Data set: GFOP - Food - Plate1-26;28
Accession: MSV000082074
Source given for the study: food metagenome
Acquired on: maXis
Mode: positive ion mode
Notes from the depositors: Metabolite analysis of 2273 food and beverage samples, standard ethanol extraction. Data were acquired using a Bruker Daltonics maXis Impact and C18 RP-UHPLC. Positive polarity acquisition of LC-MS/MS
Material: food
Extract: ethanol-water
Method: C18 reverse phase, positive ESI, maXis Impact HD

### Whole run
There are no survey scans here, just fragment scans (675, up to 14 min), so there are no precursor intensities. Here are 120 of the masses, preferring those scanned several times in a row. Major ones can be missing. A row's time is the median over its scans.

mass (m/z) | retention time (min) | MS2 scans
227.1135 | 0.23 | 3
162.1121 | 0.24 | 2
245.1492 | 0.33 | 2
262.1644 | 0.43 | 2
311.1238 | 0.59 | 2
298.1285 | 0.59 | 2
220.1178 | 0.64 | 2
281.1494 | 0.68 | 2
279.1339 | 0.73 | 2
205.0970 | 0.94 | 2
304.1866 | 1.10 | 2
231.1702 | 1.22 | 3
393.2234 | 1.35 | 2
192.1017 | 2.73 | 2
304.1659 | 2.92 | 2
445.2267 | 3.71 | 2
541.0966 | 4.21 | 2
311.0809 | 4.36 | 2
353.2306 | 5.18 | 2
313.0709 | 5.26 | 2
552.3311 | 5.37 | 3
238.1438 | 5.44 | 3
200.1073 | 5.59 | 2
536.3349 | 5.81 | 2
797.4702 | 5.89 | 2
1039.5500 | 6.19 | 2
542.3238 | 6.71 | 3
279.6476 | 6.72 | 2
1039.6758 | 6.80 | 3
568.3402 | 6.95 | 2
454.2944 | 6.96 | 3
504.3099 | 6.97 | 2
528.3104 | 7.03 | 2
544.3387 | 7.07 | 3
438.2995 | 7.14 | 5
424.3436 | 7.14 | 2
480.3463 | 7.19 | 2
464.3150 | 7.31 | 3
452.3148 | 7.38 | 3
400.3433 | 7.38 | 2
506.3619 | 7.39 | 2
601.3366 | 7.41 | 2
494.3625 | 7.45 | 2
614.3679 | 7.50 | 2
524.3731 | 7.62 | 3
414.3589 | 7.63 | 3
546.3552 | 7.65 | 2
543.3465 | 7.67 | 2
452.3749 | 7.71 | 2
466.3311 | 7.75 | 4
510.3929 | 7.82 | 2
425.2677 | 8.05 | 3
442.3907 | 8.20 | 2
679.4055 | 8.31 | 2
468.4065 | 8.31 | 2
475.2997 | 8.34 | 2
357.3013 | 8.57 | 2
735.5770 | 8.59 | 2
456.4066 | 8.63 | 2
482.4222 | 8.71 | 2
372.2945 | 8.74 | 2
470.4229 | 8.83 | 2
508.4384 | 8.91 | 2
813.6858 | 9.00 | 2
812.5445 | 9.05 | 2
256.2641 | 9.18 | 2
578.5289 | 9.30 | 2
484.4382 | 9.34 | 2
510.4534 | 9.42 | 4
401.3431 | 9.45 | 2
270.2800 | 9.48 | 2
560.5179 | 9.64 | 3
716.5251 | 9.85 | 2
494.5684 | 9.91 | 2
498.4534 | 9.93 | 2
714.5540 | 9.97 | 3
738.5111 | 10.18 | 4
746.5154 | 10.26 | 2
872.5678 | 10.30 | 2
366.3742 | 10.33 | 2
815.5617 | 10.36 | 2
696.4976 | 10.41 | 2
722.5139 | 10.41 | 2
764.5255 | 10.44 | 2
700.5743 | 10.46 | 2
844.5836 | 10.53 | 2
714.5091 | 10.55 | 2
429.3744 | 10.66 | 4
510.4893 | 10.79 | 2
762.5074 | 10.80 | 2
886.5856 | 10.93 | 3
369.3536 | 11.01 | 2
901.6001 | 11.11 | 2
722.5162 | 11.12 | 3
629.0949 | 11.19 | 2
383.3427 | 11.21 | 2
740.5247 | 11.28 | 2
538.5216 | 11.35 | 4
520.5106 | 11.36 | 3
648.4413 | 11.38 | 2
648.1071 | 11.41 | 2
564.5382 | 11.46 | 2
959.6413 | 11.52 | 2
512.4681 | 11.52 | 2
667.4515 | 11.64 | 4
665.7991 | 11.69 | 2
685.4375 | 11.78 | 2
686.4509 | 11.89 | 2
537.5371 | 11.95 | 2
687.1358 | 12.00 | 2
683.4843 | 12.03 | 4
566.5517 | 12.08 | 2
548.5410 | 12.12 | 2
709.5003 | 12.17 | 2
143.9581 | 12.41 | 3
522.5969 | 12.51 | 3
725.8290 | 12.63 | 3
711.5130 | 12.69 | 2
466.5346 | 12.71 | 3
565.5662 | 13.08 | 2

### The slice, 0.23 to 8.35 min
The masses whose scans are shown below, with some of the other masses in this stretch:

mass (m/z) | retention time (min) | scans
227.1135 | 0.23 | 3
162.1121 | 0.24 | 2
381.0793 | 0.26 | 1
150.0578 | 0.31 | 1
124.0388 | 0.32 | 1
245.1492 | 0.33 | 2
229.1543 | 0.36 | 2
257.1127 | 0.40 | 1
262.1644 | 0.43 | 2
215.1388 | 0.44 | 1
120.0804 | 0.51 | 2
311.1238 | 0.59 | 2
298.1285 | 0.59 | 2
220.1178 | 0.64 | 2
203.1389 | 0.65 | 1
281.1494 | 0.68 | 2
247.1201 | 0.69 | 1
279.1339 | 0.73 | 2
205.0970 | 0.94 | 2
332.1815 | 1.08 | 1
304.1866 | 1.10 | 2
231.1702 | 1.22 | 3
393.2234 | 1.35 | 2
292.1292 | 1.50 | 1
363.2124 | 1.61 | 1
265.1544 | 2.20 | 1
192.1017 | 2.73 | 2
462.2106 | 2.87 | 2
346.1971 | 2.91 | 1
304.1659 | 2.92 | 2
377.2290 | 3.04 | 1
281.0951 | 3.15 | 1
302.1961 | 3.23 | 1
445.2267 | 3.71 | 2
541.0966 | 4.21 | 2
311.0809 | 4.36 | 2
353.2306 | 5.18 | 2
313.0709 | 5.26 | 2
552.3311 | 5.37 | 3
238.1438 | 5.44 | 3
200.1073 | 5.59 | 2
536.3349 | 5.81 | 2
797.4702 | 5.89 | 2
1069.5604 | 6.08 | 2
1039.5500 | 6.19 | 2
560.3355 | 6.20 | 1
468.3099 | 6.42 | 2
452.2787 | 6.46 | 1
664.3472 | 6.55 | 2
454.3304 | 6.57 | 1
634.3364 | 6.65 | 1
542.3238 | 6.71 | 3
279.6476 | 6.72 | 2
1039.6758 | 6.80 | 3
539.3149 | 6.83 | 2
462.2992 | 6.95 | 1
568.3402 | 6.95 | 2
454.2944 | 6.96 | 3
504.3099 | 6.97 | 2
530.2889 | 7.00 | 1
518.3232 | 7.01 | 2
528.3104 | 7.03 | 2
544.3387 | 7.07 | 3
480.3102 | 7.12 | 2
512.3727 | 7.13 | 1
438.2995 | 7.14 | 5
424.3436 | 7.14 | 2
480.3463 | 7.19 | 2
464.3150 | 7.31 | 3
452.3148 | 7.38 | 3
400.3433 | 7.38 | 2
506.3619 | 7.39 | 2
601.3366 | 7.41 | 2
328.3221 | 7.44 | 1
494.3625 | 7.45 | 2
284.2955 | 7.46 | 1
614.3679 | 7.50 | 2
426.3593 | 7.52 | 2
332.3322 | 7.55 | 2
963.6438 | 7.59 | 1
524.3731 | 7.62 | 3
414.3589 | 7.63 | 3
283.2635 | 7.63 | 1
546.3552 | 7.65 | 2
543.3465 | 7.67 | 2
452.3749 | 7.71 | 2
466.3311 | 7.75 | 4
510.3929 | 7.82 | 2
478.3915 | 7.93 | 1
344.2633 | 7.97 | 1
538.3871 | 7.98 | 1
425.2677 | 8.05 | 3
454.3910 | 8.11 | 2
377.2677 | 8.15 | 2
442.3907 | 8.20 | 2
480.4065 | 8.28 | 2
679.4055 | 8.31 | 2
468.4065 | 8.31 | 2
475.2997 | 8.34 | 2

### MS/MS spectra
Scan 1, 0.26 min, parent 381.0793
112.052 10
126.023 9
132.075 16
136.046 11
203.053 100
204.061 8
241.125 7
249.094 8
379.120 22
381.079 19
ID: The ion is C15H18NaO10+. A better scan would help confirm this. (p = 0.94).
Peak formulas, by exact mass: 203.053 C6H12NaO6+; 381.079 C15H18NaO10+ precursor

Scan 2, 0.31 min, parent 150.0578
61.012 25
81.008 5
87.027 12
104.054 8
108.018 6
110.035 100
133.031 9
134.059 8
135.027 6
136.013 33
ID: Ion formula probably C5H12NO2S+. Some main peaks are unassigned, so the spectrum may be mixed.

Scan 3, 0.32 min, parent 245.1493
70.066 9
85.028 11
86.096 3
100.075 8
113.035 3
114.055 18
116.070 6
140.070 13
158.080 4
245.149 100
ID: C11H21N2O4+; most likely C11H21N2O4 as [M]+. No structure assigned. (p = 0.89).
Structure candidates for C11H21N2O4 [M]+, most likely first: C[N+](C)(C)C(CO)C(=O)N1CCCC1C(=O)O (in silico): 0.18; other: 0.82
Peak formulas, by exact mass: 70.066 C4H8N+; 85.028 C4H5O2+; 86.096 C5H12N+; 100.075 C5H10NO+; 113.035 C4H5N2O2+; 114.055 C5H8NO2+; 116.070 C5H10NO2+; 140.070 C7H10NO2+; 158.080 C7H12NO3+ (loss of C4H9NO); 245.149 C11H21N2O4+ precursor

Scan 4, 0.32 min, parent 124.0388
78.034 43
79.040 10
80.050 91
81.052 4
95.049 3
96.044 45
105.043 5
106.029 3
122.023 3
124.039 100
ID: Likely nicotinic acid, O=C(O)c1cccnc1 (C6H5NO2, [M+H]+). (p = 0.89).
Structure candidates for C6H5NO2 [M+H]+, most likely first: nicotinic acid, O=C(O)c1cccnc1: 0.89; other: 0.11
Peak formulas, by exact mass: 78.034 C5H4N+ (loss of CH2O2); 80.050 C5H6N+ (loss of CO2); 96.044 C5H6NO+ (loss of CO); 124.039 C6H6NO2+ precursor

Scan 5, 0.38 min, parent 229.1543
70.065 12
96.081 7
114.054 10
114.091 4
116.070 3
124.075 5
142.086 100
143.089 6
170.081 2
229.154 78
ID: Tentatively Tmap, CC(C(=O)N1CCCC1C(=O)[O-])[N+](C)(C)C (C11H21N2O3, [M]+). (p = 0.69).
Structure candidates, most likely first: Tmap, CC(C(=O)N1CCCC1C(=O)[O-])[N+](C)(C)C as [M]+: 0.69; C[N+](C)(C)CCC(=O)N1CCCC1C(=O)O as [M]+ (in silico): 0.03; other: 0.28
Peak formulas, by exact mass: 70.065 C4H8N+; 96.081 C6H10N+; 114.054 C5H8NO2+; 114.091 C6H12NO+; 124.075 C7H10NO+; 142.086 C7H12NO2+ (loss of C4H9NO); 229.154 C11H21N2O3+ precursor

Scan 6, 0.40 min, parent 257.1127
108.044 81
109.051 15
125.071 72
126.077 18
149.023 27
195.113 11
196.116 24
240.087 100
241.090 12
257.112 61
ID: Tentatively 1-(beta-Ribofuranosyl)-1,4-dihydronicotinamide, NC(=O)C1=CN(C2OC(CO)C(O)C2O)C=CC1 (C11H16N2O5, [M+H]+). (p = 0.55).
Structure candidates for C11H16N2O5 [M+H]+, most likely first: 1-(beta-Ribofuranosyl)-1,4-dihydronicotinamide, NC(=O)C1=CN(C2OC(CO)C(O)C2O)C=CC1: 0.55; NC(=O)C1=CN(C2(O)COC(CO)C2O)C=CC1: 0.03; other: 0.42
Peak formulas, by exact mass: 108.044 C6H6NO+; 109.051 C3H9O4+; 125.071 C6H9N2O+; 149.023 C8H5O3+; 195.113 C10H15N2O2+ (loss of CH2O3); 240.087 C11H14NO5+ (loss of NH3); 257.112 C11H17N2O5+ precursor

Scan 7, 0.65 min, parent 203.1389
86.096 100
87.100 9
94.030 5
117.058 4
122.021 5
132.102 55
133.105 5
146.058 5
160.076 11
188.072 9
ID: [M+H]+ of C9H18N2O3; a weak lead is Ala-Leu, CC(C)CC(NC(=O)C(C)N)C(=O)O or something close to it. (p = 0.51).
Peak formulas, by exact mass: 86.096 C5H12N+; 94.030 C5H4NO+; 132.102 C6H14NO2+ (loss of C3H5NO)

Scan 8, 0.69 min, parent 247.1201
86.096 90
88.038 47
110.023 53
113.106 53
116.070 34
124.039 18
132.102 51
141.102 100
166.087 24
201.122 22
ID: By mass alone: 116.070 C5H10NO2+, 113.106 C6H13N2+, 88.038 C3H6NO2+, 86.096 C5H12N+. Ranked ion formulas (unconfirmed): C12H15N4O2+, score 0.46.

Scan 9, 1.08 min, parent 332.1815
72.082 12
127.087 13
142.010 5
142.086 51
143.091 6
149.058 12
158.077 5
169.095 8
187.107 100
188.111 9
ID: [M+H]+ of C14H25N3O6; a weak lead is Asp-Val-Val, CC(C)C(NC(=O)C(NC(=O)C(N)CC(=O)O)C(C)C)C(=O)O or something close to it. (p = 0.60).
Peak formulas, by exact mass: 127.087 C6H11N2O+; 142.086 C7H12NO2+; 187.107 C8H15N2O3+

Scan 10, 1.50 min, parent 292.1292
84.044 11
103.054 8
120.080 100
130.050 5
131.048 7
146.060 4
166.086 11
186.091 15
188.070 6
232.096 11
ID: The ion is C14H18N3O4+. (p = 0.97). Class: Carboxylic acids and derivatives. A better scan would help confirm this.
Peak formulas, by exact mass: 84.044 C4H6NO+; 103.054 C8H7+; 120.080 C8H10N+; 130.050 C5H8NO3+; 166.086 C9H12NO2+; 186.091 C12H12NO+; 188.070 C11H10NO2+; 232.096 C13H14NO3+ (loss of CH4N2O)

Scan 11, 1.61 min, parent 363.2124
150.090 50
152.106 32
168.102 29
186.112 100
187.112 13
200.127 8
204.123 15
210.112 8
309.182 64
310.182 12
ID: C16H31N2O7+; most likely C16H30N2O7 as [M+H]+. No structure assigned. (p = 0.88).
Peak formulas, by exact mass: 150.090 C9H12NO+; 152.106 C9H14NO+; 168.102 C9H14NO2+; 186.112 C9H16NO3+; 187.112 C13H15O+; 200.127 C10H18NO3+; 204.123 C9H18NO4+; 309.182 C16H25N2O4+ (loss of 3 H2O)

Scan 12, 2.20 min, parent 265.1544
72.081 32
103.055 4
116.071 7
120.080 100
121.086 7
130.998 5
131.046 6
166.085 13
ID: C14H21N2O3+; most likely C14H20N2O3 as [M+H]+. No structure assigned. (p = 1.00).
Structure candidates for C14H20N2O3 [M+H]+, most likely first: Valylphenylalanine, CC(C)C(N)C(=O)NC(Cc1ccccc1)C(=O)O: 0.10; other: 0.90
Peak formulas, by exact mass: 72.081 C4H10N+; 116.071 C5H10NO2+; 120.080 C8H10N+; 131.046 C4H7N2O3+; 166.085 C9H12NO2+ (loss of C5H9NO)

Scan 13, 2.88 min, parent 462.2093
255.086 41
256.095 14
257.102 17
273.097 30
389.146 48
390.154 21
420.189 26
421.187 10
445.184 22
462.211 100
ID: Ion formula probably C24H32NO8+. A better scan would help confirm this. (p = 0.57).
Structure candidates for C24H31NO8 [M+H]+, most likely first: grycoerysodine, COc1cc2c(cc1OC1OC(CO)C(O)C(O)C1O)CCN1CC=C3C=CC(OC)CC321: 0.11; other: 0.89
Peak formulas, by exact mass: 255.086 C12H15O6+; 256.095 C15H14NO3+; 257.102 C12H17O6+; 273.097 C12H17O7+; 390.154 C20H24NO7+ (loss of C4H8O); 421.187 C22H29O8+ (loss of C2H3N); 445.184 C24H29O8+ (loss of NH3); 462.211 C24H32NO8+ precursor

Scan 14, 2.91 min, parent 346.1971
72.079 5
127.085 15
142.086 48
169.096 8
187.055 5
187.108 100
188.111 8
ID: [M+H]+ of C15H27N3O6; a weak lead is Asp-Val-Leu, CC(C)CC(NC(=O)C(NC(=O)C(N)CC(=O)O)C(C)C)C(=O)O or something close to it. (p = 0.51).
Structure candidates for C15H27N3O6 [M+H]+, most likely first: Asp-Val-Leu, CC(C)CC(NC(=O)C(NC(=O)C(N)CC(=O)O)C(C)C)C(=O)O: 0.15; Asp-Val-Ile, CCC(C)C(NC(=O)C(NC(=O)C(N)CC(=O)O)C(C)C)C(=O)O: 0.08; other: 0.77
Peak formulas, by exact mass: 142.086 C7H12NO2+; 169.096 C8H13N2O2+; 187.108 C8H15N2O3+

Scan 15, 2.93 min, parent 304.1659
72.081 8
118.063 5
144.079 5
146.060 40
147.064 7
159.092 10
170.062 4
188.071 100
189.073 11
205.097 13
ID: [M+H]+ of C16H21N3O3; a weak lead is Val-trp, CC(C)C(N)C(=O)NC(Cc1c[nH]c2ccccc12)C(=O)O or something close to it. (p = 0.63).
Peak formulas, by exact mass: 72.081 C4H10N+; 146.060 C9H8NO+; 159.092 C10H11N2+; 188.071 C11H10NO2+; 205.097 C11H13N2O2+ (loss of C5H9NO)

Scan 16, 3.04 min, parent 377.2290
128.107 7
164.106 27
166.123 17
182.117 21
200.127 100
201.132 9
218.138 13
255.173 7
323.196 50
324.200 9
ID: C17H33N2O7+; most likely C17H32N2O7 as [M+H]+. No structure assigned. (p = 0.82).
Peak formulas, by exact mass: 128.107 C7H14NO+; 164.106 C10H14NO+; 166.123 C10H16NO+; 182.117 C10H16NO2+; 200.127 C10H18NO3+; 218.138 C10H20NO4+; 323.196 C17H27N2O4+ (loss of 3 H2O)

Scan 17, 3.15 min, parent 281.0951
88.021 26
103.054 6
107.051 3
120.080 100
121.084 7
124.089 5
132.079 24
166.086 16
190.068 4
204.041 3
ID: Likely 3-phenyl-2-(1,3-thiazolidine-4-carbonylamino)propanoic acid, O=C(O)C(Cc1ccccc1)NC(=O)C1CSCN1 or a close isomer (C13H16N2O3S, [M+H]+). (p = 0.72).
Peak formulas, by exact mass: 88.021 C3H6NS+; 103.054 C8H7+; 120.080 C8H10N+; 166.086 C9H12NO2+

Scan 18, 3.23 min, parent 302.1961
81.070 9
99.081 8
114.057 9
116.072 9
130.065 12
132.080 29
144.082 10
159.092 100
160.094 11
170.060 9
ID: Ion formula probably C15H28NO5+. A better scan would help confirm this. Some main peaks are unassigned, so the spectrum may be mixed.

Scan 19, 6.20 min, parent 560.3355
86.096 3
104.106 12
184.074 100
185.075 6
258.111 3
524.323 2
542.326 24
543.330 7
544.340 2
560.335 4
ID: C28H51NO8P+; most likely C28H50NO8P as [M+H]+. No structure assigned. (p = 0.99).
Peak formulas, by exact mass: 104.106 C5H14NO+; 184.074 C5H15NO4P+; 542.326 C28H49NO7P+ (loss of H2O); 560.335 C28H51NO8P+ precursor

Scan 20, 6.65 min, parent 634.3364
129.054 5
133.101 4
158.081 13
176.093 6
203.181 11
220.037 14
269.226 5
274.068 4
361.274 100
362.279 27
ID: Ion formula probably C30H53NO11P+. (p = 0.54).
Peak formulas, by exact mass: 129.054 C6H9O3+; 158.081 C7H12NO3+; 176.093 C7H14NO4+; 203.181 C15H23+; 269.226 C20H29+; 361.274 C23H37O3+

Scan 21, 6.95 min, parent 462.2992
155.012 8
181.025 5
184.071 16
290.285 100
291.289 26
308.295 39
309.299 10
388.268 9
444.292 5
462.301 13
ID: Probably LPE O-18:3, C23H44NO6P, as [M+H]+. (p = 0.87).
Peak formulas, by exact mass: 181.025 C5H10O5P+; 290.285 C20H36N+; 308.295 C20H38NO+; 462.301 C23H45NO6P+ precursor

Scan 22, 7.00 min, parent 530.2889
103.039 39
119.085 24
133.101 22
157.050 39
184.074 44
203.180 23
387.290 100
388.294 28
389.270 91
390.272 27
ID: Ion formula probably C26H45NO8P+. (p = 0.87). Class: Glycerophospholipids.
Peak formulas, by exact mass: 103.039 C4H7O3+; 119.085 C9H11+; 133.101 C10H13+; 157.050 C7H9O4+; 184.074 C5H15NO4P+; 203.180 C15H23+; 387.290 C25H39O3+; 389.270 C24H37O4+

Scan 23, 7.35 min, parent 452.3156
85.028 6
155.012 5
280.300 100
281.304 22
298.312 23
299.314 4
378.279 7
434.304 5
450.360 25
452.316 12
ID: Lipid LPE O-17:1 (C22H46NO6P, [M+H]+); chains and positions are not fixed. (p = 0.90).
Peak formulas, by exact mass: 85.028 C4H5O2+; 280.300 C19H38N+; 298.312 C19H40NO+; 378.279 C19H41NO4P+ (loss of C3H6O2); 434.304 C22H45NO5P+ (loss of H2O); 452.316 C22H47NO6P+ precursor

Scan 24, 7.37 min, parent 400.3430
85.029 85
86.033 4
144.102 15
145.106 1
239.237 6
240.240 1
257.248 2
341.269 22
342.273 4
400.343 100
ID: The ion is C23H46NO4+. (p = 1.00).
Peak formulas, by exact mass: 85.029 C4H5O2+; 144.102 C7H14NO2+; 239.237 C16H31O+; 341.269 C20H37O4+ (loss of C3H9N); 400.343 C23H46NO4+ precursor

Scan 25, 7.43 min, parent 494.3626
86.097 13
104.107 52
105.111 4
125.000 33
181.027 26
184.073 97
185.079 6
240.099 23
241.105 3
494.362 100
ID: C25H53NO6P+; most likely C25H52NO6P as [M+H]+. No structure assigned. (p = 0.99).
Peak formulas, by exact mass: 86.097 C5H12N+; 104.107 C5H14NO+; 125.000 C2H6O4P+; 184.073 C5H15NO4P+; 240.099 C8H19NO5P+; 494.362 C25H53NO6P+ precursor

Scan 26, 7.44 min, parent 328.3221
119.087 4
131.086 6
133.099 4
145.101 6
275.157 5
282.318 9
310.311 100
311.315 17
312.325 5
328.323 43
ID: C20H42NO2+; most likely C20H41NO2 as [M+H]+. No structure assigned. (p = 0.95).
Structure candidates for C20H41NO2 [M+H]+, most likely first: 2-hydroxy-N,N-dimethyloctadecanamide, CCCCCCCCCCCCCCCCC(O)C(=O)N(C)C: 0.20; other: 0.80
Peak formulas, by exact mass: 310.311 C20H40NO+ (loss of H2O); 328.323 C20H42NO2+ precursor

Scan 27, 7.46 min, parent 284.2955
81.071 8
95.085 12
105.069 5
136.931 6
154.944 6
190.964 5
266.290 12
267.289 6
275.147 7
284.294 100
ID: The ion is C18H38NO+.

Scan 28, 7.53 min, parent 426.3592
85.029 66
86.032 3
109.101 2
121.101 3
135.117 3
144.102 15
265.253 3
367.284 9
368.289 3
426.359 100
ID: C25H47NO4, seen as [M+H]+: CAR 18:1. Double-bond position and branching are not determined.
Peak formulas, by exact mass: 85.029 C4H5O2+; 109.101 C8H13+; 135.117 C10H15+; 144.102 C7H14NO2+; 265.253 C18H33O+; 367.284 C22H39O4+ (loss of C3H9N); 426.359 C25H48NO4+ precursor

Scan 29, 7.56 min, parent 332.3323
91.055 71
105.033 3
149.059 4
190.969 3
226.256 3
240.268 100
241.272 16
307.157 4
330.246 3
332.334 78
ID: The ion is C23H42N+. (p = 1.00).
Peak formulas, by exact mass: 91.055 C7H7+; 240.268 C16H34N+ (loss of C7H8); 332.334 C23H42N+ precursor

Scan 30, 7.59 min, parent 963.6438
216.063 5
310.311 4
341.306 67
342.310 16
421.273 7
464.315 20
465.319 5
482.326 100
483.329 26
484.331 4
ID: The ion is C46H97N2O14P2+. (p = 0.95).
Peak formulas, by exact mass: 216.063 C5H15NO6P+; 310.311 C20H40NO+

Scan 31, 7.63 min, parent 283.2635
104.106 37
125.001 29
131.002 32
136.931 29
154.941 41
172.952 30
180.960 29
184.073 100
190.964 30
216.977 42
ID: Not annotated.

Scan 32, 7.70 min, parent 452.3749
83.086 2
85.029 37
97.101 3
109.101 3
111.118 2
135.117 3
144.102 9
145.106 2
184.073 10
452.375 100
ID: Level 3: CAR 20:2 | C27H49NO4 | [M+H]+.
Peak formulas, by exact mass: 83.086 C6H11+; 85.029 C4H5O2+; 97.101 C7H13+; 109.101 C8H13+; 111.118 C8H15+; 135.117 C10H15+; 144.102 C7H14NO2+; 452.375 C27H50NO4+ precursor

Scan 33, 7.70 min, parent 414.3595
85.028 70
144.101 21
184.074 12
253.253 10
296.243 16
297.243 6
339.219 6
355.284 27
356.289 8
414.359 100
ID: Fragments are those of a acylcarnitine. Mass fits CAR 17:0, C24H47NO4, as [M+H]+.
Peak formulas, by exact mass: 85.028 C4H5O2+; 144.101 C7H14NO2+; 253.253 C17H33O+; 355.284 C21H39O4+ (loss of C3H9N); 414.359 C24H48NO4+ precursor

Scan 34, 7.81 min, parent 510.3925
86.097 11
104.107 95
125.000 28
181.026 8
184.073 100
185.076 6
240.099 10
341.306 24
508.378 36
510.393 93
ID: C26H56NO6P, [M+H]+: LPC O-18:0 or an isomer (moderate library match). The spectrum gives chain length, not branching or attachment site.
Peak formulas, by exact mass: 104.107 C5H14NO+; 125.000 C2H6O4P+; 181.026 C5H10O5P+; 184.073 C5H15NO4P+; 240.099 C8H19NO5P+; 510.393 C26H57NO6P+ precursor

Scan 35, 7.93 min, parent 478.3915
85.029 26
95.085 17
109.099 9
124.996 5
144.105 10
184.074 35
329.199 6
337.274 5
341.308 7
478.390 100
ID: Ranked ion formulas (unconfirmed): C29H52NO4+, score 0.57. If right, neutral C29H51NO4, [M+H]+. Assuming C29H52NO4+: peaks explained: 337.274 C21H37O3+, 95.085 C7H11+, 85.029 C4H5O2+.

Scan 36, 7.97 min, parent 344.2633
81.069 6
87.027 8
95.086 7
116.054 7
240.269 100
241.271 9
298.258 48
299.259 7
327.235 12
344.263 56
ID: C19H38NO2S+; most likely C19H37NO2S as [M+H]+. No structure assigned. (p = 0.97).
Structure candidates for C19H37NO2S [M+H]+, most likely first: CCCCCCCCCCCCCCCC1NC(C(=O)O)CS1 (in silico): 0.21; other: 0.79
Peak formulas, by exact mass: 81.069 C6H9+; 87.027 C4H7S+; 95.086 C7H11+; 116.054 C5H10NS+; 240.269 C16H34N+; 298.258 C18H36NS+ (loss of CH2O2); 327.235 C19H35O2S+ (loss of NH3); 344.263 C19H38NO2S+ precursor

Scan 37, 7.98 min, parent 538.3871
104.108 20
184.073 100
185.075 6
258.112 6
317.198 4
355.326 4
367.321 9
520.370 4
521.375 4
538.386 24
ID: Lipid: LPC 19:0 (C27H56NO7P, [M+H]+).
Peak formulas, by exact mass: 104.108 C5H14NO+; 184.073 C5H15NO4P+; 367.321 C23H43O3+; 538.386 C27H57NO7P+ precursor

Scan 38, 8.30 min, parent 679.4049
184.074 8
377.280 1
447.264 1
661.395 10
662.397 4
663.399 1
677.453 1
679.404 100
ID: Precursor loses H2O to 661.395. Ranked ion formulas (unconfirmed): C45H51N4O2+, score 0.10.

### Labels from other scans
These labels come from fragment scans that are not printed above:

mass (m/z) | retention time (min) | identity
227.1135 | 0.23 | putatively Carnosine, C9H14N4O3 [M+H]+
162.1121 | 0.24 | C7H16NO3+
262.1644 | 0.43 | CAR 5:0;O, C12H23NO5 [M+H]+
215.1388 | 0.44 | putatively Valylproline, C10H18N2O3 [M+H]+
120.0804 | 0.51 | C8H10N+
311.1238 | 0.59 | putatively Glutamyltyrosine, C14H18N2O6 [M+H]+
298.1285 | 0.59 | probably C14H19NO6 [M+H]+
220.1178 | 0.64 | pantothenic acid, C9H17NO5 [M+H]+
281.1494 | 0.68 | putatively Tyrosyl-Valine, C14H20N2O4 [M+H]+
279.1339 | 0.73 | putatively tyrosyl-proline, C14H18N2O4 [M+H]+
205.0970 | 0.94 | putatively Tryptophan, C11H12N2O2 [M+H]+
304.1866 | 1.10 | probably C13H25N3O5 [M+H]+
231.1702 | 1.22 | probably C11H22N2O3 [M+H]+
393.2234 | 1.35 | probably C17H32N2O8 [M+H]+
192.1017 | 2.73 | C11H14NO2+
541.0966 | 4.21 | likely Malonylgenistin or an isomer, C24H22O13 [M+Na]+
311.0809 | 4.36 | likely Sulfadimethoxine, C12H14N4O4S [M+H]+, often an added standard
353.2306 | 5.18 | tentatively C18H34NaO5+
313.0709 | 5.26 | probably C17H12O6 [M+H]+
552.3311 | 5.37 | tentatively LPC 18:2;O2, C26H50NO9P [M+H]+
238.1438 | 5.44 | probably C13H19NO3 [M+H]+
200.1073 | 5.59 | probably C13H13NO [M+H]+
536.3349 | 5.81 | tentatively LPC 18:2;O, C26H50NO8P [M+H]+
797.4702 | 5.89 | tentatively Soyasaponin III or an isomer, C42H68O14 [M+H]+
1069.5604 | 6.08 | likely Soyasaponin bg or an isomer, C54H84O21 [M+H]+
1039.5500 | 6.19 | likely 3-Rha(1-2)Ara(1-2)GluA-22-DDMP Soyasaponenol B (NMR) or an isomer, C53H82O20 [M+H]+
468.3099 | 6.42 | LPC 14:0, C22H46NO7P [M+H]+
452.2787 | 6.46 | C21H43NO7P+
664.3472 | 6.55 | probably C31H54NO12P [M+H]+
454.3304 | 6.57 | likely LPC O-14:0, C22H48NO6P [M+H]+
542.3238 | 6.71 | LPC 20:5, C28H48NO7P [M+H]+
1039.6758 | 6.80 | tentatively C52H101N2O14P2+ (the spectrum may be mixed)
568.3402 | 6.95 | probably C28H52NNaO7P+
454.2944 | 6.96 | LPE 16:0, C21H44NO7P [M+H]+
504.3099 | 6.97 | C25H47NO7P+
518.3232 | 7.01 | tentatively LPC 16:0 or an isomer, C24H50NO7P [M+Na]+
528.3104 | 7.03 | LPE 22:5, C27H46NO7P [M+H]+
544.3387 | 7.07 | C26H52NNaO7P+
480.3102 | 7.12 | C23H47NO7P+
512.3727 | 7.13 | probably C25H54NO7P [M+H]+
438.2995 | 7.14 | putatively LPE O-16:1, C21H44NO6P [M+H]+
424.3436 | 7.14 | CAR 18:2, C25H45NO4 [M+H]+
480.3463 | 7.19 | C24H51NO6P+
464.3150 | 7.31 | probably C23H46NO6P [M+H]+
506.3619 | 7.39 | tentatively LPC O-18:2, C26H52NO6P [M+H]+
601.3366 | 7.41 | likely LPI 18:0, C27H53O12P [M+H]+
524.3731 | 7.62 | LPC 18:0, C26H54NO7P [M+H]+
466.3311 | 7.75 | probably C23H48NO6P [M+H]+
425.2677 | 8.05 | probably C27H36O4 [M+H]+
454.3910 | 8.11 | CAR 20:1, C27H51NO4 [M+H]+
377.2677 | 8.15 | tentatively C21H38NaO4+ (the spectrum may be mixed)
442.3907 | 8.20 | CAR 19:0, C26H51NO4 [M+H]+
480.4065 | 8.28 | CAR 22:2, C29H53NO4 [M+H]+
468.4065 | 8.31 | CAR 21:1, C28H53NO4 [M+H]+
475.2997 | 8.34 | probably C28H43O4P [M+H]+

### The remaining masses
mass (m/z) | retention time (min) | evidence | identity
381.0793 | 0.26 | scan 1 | probably C15H18NaO10+
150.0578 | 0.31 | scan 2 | tentatively C5H12NO2S+ (the spectrum may be mixed)
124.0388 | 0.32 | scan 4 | likely nicotinic acid, C6H5NO2 [M+H]+
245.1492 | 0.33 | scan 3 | probably C11H21N2O4 [M]+
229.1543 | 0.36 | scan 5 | tentatively Tmap, C11H21N2O3 [M]+
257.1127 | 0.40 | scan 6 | tentatively 1-(beta-Ribofuranosyl)-1,4-dihydronicotinamide, C11H16N2O5 [M+H]+
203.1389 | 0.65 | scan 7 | tentatively Ala-Leu or an isomer, C9H18N2O3 [M+H]+
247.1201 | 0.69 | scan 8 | unassigned
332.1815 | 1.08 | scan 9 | tentatively Asp-Val-Val or an isomer, C14H25N3O6 [M+H]+
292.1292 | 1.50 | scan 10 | probably C14H18N3O4+
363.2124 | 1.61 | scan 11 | probably C16H30N2O7 [M+H]+
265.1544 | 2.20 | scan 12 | probably C14H20N2O3 [M+H]+
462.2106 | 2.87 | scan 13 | tentatively C24H32NO8+
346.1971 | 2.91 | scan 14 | tentatively Asp-Val-Leu or an isomer, C15H27N3O6 [M+H]+
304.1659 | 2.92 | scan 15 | tentatively Val-trp or an isomer, C16H21N3O3 [M+H]+
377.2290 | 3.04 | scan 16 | probably C17H32N2O7 [M+H]+
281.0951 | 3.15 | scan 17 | likely 3-phenyl-2-(1,3-thiazolidine-4-carbonylamino)propanoic acid or an isomer, C13H16N2O3S [M+H]+
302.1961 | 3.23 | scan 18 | tentatively C15H28NO5+ (the spectrum may be mixed)
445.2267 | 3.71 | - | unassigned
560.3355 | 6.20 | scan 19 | probably C28H50NO8P [M+H]+
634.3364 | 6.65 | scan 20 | tentatively C30H53NO11P+
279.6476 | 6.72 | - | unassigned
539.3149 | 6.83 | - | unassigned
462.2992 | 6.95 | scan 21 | likely LPE O-18:3, C23H44NO6P [M+H]+
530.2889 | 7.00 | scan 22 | tentatively C26H45NO8P+
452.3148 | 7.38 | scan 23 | LPE O-17:1, C22H46NO6P [M+H]+
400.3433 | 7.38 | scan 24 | C23H46NO4+
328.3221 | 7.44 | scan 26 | probably C20H41NO2 [M+H]+
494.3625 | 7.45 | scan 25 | probably C25H52NO6P [M+H]+
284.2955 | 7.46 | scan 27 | probably C18H38NO+
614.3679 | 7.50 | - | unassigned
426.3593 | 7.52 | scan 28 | putatively CAR 18:1, C25H47NO4 [M+H]+
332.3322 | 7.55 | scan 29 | C23H42N+
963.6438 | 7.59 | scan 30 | C46H97N2O14P2+
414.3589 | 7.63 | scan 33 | CAR 17:0, C24H47NO4 [M+H]+
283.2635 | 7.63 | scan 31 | unassigned
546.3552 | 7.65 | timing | probably [M+Na]+ of the molecule that gives 524.3731 (LPC 18:0)
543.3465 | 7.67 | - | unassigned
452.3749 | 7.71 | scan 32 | CAR 20:2, C27H49NO4 [M+H]+
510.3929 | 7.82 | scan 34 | tentatively LPC O-18:0 or an isomer, C26H56NO6P [M+H]+
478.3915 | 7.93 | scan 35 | unassigned
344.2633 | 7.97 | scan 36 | probably C19H37NO2S [M+H]+
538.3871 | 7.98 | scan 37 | LPC 19:0, C27H56NO7P [M+H]+
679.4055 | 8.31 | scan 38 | unassigned

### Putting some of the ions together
- At 7.62 min, 2 masses probably come from one molecule, LPC 18:0 (C26H54NO7P): 524.3731 [M+H]+ and 546.3552 [M+Na]+.